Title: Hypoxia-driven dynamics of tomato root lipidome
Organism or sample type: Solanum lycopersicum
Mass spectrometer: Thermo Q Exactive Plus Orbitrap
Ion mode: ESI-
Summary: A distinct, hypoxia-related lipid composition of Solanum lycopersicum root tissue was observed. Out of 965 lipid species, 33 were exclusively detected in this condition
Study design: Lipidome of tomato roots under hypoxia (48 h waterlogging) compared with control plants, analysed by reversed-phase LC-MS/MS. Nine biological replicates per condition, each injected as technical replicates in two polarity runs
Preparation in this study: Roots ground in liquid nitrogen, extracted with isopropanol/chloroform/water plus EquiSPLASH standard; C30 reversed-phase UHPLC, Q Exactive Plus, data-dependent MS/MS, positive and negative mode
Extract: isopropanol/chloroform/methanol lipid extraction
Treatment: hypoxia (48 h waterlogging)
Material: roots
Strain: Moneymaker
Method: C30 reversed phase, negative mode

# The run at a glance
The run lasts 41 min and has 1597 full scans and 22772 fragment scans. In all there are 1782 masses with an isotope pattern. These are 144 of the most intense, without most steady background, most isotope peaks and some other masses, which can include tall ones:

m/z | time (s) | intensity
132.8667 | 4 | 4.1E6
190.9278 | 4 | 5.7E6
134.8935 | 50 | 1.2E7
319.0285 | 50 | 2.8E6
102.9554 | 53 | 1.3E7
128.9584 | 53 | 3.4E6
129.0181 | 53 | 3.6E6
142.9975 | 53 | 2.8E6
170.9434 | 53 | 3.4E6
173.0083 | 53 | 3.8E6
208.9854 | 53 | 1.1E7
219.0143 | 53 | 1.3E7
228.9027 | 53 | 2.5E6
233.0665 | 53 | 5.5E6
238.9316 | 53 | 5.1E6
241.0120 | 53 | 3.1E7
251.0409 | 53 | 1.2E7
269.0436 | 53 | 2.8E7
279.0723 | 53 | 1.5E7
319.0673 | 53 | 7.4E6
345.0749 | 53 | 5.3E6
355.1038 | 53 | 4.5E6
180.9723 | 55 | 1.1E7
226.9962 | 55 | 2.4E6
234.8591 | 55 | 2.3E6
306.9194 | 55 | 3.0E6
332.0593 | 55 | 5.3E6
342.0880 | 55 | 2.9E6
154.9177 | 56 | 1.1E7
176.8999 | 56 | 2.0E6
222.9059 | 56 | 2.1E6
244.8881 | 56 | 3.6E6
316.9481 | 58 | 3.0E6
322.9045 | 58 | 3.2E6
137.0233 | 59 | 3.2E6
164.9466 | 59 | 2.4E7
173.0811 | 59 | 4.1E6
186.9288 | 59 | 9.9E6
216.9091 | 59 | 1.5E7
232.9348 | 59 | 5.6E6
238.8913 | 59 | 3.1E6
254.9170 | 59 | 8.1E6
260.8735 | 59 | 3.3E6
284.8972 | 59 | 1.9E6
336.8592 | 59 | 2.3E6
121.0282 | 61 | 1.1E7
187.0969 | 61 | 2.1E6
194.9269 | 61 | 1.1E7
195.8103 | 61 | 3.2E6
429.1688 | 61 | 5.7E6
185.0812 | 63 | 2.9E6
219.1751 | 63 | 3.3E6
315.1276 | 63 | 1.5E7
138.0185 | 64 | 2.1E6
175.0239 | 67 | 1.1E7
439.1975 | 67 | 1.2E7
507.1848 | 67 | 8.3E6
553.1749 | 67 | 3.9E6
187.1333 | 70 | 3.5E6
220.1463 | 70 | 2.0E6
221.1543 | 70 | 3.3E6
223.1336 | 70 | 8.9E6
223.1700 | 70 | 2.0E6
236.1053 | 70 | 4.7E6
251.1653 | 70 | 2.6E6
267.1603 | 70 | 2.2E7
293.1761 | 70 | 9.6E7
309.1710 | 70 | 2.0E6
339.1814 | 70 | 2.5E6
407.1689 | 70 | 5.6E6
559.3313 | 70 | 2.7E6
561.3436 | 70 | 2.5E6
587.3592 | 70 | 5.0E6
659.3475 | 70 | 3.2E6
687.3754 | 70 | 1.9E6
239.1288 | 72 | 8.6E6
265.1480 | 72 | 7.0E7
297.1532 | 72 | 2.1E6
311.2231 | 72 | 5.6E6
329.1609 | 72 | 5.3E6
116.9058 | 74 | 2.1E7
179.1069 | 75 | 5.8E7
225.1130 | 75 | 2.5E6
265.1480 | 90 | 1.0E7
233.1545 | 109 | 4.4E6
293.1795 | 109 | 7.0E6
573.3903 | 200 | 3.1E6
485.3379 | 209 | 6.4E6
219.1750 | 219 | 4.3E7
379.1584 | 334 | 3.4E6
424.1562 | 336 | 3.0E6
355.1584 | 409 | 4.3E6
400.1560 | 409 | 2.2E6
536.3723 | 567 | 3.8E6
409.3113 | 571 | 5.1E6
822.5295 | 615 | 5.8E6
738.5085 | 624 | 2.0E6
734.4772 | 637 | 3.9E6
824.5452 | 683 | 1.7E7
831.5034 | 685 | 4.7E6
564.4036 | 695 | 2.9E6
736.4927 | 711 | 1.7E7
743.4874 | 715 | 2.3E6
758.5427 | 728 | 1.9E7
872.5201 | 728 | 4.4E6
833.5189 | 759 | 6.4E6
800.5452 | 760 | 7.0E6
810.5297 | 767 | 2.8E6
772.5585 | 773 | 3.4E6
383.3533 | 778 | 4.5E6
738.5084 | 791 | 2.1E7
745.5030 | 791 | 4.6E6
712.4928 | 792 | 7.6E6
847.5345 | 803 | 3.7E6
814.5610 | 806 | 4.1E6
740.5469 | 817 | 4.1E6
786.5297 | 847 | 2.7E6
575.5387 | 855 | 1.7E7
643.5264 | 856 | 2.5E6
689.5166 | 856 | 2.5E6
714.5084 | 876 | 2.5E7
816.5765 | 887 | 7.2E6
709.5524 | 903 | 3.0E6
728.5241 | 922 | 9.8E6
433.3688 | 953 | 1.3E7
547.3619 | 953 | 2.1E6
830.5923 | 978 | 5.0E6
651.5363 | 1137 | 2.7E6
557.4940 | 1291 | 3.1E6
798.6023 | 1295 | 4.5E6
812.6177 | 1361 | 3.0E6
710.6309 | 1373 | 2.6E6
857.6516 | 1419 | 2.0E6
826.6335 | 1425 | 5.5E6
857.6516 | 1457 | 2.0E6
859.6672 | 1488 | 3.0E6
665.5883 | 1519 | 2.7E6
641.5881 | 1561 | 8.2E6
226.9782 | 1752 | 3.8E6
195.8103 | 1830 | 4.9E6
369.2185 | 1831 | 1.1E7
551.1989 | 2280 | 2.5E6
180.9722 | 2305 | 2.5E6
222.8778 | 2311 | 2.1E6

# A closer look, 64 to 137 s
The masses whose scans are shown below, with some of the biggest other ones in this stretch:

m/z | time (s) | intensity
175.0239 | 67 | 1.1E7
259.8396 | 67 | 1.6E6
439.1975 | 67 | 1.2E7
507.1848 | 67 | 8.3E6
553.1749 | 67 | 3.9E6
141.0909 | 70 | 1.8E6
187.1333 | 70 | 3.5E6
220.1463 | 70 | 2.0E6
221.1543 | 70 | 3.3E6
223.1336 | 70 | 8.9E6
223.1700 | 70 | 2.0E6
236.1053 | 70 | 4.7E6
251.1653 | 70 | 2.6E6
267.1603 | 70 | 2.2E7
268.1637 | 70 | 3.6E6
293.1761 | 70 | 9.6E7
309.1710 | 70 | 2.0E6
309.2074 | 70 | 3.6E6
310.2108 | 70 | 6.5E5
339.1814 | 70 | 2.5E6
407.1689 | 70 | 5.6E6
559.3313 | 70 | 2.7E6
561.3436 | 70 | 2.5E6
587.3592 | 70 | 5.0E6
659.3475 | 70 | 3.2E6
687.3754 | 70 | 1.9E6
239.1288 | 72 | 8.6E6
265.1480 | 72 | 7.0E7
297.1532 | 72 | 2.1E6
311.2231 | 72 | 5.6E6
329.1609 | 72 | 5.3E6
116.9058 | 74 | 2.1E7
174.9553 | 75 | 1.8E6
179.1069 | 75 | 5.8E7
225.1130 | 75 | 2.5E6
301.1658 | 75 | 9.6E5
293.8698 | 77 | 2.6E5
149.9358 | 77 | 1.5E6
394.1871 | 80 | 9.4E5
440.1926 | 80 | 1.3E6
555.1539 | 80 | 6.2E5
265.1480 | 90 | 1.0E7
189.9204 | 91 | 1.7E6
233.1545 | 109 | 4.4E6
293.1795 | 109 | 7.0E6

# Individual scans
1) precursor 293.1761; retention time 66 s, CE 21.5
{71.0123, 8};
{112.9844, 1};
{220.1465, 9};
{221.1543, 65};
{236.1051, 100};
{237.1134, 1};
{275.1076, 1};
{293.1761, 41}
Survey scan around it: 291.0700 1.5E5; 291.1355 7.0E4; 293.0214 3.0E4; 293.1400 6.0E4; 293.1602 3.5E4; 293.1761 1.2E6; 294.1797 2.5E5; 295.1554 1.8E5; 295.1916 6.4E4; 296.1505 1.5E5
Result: Ion formula C17H25O4-; adduct and structure open. (p = 1.00)

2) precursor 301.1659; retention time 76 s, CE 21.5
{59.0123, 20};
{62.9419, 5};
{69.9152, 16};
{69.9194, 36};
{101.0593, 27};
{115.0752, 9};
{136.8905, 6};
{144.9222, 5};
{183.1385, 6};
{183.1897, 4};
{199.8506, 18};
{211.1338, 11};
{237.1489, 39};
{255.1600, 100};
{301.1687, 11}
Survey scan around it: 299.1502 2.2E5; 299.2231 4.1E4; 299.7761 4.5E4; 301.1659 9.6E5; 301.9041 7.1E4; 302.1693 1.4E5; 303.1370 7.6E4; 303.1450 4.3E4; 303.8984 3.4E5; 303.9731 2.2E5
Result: Fragments: 255.1600 C14H23O4-, 237.1489 C14H21O3-, 211.1338 C12H19O3-. Ion formula C15H25O6-; adduct and structure open. (p = 0.99)

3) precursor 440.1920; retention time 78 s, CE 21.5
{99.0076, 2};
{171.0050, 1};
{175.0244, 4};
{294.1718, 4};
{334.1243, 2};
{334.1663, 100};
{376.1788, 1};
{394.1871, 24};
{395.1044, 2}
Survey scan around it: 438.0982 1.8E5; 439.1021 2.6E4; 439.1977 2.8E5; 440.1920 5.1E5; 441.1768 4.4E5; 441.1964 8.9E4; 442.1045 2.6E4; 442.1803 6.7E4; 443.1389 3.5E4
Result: Fragments: 394.1871 C20H28NO7-, 334.1663 C18H24NO5-, 175.0244 C6H7O6-. Ion formula C21H30NO9-; adduct and structure open. (p = 1.00)

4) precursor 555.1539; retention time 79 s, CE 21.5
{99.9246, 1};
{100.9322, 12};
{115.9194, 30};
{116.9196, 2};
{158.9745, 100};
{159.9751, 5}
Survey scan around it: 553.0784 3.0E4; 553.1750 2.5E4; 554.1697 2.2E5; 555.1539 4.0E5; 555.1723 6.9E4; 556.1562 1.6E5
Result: Candidate ion formulas, none certain: C24H26F3N4O6S- 0.12. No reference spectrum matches.

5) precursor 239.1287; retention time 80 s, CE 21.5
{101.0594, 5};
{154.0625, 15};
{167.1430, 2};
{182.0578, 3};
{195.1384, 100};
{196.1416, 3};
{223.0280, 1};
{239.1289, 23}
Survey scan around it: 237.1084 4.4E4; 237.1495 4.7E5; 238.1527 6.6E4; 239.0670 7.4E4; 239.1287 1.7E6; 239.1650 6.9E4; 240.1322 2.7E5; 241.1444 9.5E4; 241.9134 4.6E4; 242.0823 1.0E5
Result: Ion C13H19O4-, likely [M-H]- of C13H20O4; structure open. (p = 0.98).
Possible structures for C13H20O4 [M-H]- (probability): CC(C)CC(=O)C1=C(O)C(CC(C)C)OC1=O: 7%; CC(C)(C)C(=O)C1(O)OC(=O)C=C1C(C)(C)C (in silico): 7%; something else: 86%

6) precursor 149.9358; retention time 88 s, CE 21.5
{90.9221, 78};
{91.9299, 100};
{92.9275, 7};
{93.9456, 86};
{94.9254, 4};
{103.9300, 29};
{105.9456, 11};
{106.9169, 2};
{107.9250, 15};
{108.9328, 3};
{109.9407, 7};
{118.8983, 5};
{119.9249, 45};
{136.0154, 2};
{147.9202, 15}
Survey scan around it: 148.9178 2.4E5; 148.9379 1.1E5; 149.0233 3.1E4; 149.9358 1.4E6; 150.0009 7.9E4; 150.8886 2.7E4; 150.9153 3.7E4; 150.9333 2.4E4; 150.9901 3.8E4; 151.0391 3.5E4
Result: Reads as inorganic or metal-containing ion. (p = 0.80)

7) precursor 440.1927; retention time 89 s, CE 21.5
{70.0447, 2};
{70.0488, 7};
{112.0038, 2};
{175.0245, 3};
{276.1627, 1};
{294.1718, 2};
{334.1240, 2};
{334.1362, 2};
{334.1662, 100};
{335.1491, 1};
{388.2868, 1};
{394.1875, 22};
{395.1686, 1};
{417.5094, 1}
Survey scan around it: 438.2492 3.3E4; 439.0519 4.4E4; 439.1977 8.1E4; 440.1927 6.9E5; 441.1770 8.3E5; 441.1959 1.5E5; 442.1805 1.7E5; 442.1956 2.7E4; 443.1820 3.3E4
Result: Peaks explained: 394.1875 C20H28NO7-, 334.1662 C18H24NO5-. Ion formula C21H30NO9-; adduct and structure open. (p = 1.00)

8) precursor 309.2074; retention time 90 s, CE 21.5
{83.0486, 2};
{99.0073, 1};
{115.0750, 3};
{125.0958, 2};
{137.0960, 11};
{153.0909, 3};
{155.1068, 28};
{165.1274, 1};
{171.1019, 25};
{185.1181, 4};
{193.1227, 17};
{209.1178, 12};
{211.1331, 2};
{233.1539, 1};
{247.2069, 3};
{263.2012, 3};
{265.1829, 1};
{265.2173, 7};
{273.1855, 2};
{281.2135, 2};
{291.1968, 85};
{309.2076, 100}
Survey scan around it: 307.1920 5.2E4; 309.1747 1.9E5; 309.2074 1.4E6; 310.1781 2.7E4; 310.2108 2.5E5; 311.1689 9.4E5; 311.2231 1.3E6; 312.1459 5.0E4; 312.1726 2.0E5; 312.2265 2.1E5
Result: Peaks explained: 291.1968 C18H27O3-, 171.1019 C9H15O3-, 155.1068 C9H15O2-. Ion C18H29O4-, likely [M-H]- of C18H30O4; structure open. (p = 0.99) Likely class: Fatty Acyls.

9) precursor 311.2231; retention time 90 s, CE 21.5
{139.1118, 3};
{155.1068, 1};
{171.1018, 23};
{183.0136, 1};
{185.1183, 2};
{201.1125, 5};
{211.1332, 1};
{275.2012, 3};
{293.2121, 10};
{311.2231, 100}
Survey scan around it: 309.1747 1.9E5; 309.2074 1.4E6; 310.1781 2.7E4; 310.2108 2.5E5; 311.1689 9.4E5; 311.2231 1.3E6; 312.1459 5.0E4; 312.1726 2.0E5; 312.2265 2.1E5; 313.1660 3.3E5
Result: Neutral losses: H2O to 293.2121, 2 H2O to 275.2012. Assigned product ions: 293.2121 C18H29O3-, 201.1125 C10H17O4-, 171.1018 C9H15O3-. Ion C18H31O4-, likely [M-H]- of C18H32O4; structure open. (p = 0.99).
Possible structures for C18H32O4 [M-H]- (probability): CCCCCC1OC1CC1OC1CCCCCCCC(=O)O: 18%; something else: 82%

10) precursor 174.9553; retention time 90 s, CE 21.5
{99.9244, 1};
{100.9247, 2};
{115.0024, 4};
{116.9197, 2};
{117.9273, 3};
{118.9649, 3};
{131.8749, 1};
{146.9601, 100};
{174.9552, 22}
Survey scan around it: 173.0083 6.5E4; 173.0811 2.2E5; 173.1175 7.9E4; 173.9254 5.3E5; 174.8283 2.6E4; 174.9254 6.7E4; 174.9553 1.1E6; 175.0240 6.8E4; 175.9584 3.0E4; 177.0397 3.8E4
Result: Reads as inorganic or metal-containing ion. (p = 0.80)

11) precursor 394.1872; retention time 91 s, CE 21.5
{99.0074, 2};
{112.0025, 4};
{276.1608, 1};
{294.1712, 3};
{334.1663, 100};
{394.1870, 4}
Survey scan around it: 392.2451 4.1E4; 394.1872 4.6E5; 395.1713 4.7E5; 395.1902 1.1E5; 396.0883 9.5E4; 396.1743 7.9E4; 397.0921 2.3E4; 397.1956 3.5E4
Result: This mass peaks at the same time as that of scan 3, which has this ion among its fragments, so it may be a piece broken off in the ion source. Without that clue: Neutral losses: C2H4O2 to 334.1663. Best ion formula, uncertain: C20H28NO7-. (p = 0.78)

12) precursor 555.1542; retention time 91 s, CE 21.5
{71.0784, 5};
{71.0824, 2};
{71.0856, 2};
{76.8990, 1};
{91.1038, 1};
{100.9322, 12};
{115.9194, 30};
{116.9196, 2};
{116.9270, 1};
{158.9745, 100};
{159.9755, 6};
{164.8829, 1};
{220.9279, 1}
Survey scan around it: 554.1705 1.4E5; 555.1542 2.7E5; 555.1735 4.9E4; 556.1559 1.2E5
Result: Candidate ion formulas, none certain: C24H26F3N4O6S- 0.10. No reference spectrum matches.

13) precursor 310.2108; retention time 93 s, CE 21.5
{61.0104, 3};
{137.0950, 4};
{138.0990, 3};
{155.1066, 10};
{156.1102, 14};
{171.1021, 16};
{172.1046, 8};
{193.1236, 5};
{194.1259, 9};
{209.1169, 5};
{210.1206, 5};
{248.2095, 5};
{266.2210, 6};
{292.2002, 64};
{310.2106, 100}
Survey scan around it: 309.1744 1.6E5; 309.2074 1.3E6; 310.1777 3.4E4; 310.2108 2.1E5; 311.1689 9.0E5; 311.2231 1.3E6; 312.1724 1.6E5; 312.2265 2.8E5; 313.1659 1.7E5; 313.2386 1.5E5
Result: Neutral losses: H2O to 292.2002. Ion formula C18H29O4-; adduct and structure open. What was isolated is the M+1 isotope of that ion.

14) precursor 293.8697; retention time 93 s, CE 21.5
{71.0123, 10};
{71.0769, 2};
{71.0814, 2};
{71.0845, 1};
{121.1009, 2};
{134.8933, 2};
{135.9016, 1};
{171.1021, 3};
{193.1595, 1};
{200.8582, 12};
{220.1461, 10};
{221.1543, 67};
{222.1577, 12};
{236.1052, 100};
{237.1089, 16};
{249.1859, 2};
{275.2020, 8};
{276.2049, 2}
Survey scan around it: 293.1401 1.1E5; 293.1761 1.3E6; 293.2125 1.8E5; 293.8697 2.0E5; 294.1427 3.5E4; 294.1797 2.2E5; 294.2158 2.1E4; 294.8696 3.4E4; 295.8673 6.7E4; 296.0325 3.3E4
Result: Reads as inorganic or metal-containing ion. A better scan would help confirm this. (p = 0.78) The spectrum may be mixed.

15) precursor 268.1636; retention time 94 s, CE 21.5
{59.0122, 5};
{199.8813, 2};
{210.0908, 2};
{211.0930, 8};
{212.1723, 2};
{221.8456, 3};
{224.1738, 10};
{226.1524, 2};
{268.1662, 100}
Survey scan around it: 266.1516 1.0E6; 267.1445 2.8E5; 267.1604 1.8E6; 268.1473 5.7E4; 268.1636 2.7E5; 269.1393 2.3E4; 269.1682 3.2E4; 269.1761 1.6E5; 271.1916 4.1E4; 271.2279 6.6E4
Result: Neutral losses: C2H2O to 226.1524, CO2 to 224.1738. Ion formula C15H23O4-; adduct and structure open. What was isolated is the M+1 isotope of that ion.

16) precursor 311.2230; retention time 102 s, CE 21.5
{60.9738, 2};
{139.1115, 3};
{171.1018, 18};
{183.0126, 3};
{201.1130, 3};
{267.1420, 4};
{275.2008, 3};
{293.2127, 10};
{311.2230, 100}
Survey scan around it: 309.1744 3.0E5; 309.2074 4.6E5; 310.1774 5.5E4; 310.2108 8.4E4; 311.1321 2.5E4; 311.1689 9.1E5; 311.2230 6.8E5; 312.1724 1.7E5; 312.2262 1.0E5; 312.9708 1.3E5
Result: Assigned product ions: 293.2127 C18H29O3-, 201.1130 C10H17O4-, 171.1018 C9H15O3-. Ion C18H31O4-, likely [M-H]- of C18H32O4; structure open. (p = 0.97)

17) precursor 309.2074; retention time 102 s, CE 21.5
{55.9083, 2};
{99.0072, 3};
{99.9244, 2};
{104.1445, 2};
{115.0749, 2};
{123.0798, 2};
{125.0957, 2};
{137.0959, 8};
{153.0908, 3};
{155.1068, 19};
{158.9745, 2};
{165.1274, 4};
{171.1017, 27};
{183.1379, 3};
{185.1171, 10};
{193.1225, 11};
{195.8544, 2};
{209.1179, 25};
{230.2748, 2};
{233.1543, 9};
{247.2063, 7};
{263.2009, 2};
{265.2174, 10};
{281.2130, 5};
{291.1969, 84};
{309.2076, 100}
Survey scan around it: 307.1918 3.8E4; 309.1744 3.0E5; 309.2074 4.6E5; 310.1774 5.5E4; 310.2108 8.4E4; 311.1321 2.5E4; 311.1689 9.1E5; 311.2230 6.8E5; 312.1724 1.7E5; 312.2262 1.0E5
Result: Ion C18H29O4-, likely [M-H]- of C18H30O4; structure open. (p = 0.97) Likely class: Fatty Acyls.

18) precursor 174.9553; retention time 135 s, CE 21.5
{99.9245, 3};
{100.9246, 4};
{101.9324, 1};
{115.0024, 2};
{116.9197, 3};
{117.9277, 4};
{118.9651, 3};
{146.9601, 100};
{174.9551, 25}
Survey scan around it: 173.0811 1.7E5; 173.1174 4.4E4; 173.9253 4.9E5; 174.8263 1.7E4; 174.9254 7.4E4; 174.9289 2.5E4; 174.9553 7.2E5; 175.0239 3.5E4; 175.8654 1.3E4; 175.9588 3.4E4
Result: Reads as inorganic or metal-containing ion. (p = 0.80)

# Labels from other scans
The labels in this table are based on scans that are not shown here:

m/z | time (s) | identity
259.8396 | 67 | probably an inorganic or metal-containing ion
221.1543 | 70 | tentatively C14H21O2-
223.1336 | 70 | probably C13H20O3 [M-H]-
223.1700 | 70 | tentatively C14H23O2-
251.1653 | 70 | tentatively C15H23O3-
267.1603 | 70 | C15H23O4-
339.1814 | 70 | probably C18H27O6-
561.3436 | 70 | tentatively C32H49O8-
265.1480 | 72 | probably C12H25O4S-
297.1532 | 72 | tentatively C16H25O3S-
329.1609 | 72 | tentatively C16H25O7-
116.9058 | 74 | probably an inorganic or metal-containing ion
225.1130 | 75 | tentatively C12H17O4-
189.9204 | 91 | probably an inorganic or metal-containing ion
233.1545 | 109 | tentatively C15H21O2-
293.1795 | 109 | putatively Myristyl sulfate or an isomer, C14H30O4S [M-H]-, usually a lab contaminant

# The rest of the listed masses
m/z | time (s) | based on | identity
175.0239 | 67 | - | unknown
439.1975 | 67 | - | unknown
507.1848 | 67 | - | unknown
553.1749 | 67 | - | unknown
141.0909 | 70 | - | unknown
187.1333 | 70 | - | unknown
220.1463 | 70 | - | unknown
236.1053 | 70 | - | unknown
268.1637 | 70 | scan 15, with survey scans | probably an isotope peak of 267.1603
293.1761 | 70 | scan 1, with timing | probably [M-H]- of the molecule that gives 339.1814 (C17H26O4)
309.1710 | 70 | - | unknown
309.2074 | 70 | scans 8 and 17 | probably C18H30O4 [M-H]-
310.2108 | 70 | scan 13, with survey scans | probably an isotope peak of 309.2074
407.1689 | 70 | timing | probably [M+HCOO+HCOONa]- of the molecule that gives 339.1814 (C17H26O4)
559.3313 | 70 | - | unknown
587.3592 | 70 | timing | probably [2M-H]- of the molecule that gives 339.1814 (C17H26O4)
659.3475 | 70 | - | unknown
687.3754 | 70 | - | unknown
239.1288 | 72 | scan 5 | probably C13H20O4 [M-H]-
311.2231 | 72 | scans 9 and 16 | probably C18H32O4 [M-H]-
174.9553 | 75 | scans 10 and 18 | probably an inorganic or metal-containing ion
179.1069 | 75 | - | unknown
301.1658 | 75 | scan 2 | C15H25O6-
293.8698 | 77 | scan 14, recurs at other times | probably an inorganic or metal-containing ion (perhaps background, or a peak's tail)
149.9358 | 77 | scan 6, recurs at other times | probably an inorganic or metal-containing ion (perhaps background, or a peak's tail)
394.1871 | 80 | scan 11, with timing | C20H28NO7-, probably an in-source fragment of the molecule that gives 440.1926 (C21H30NO9-)
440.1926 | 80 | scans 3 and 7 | C21H30NO9-
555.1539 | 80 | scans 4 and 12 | unknown
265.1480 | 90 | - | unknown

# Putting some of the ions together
- At 70 s, 4 masses probably come from one molecule, C17H26O4: 339.1814 [M+HCOO]-, 293.1761 [M-H]-, 407.1689 [M+HCOO+HCOONa]- and 587.3592 [2M-H]-.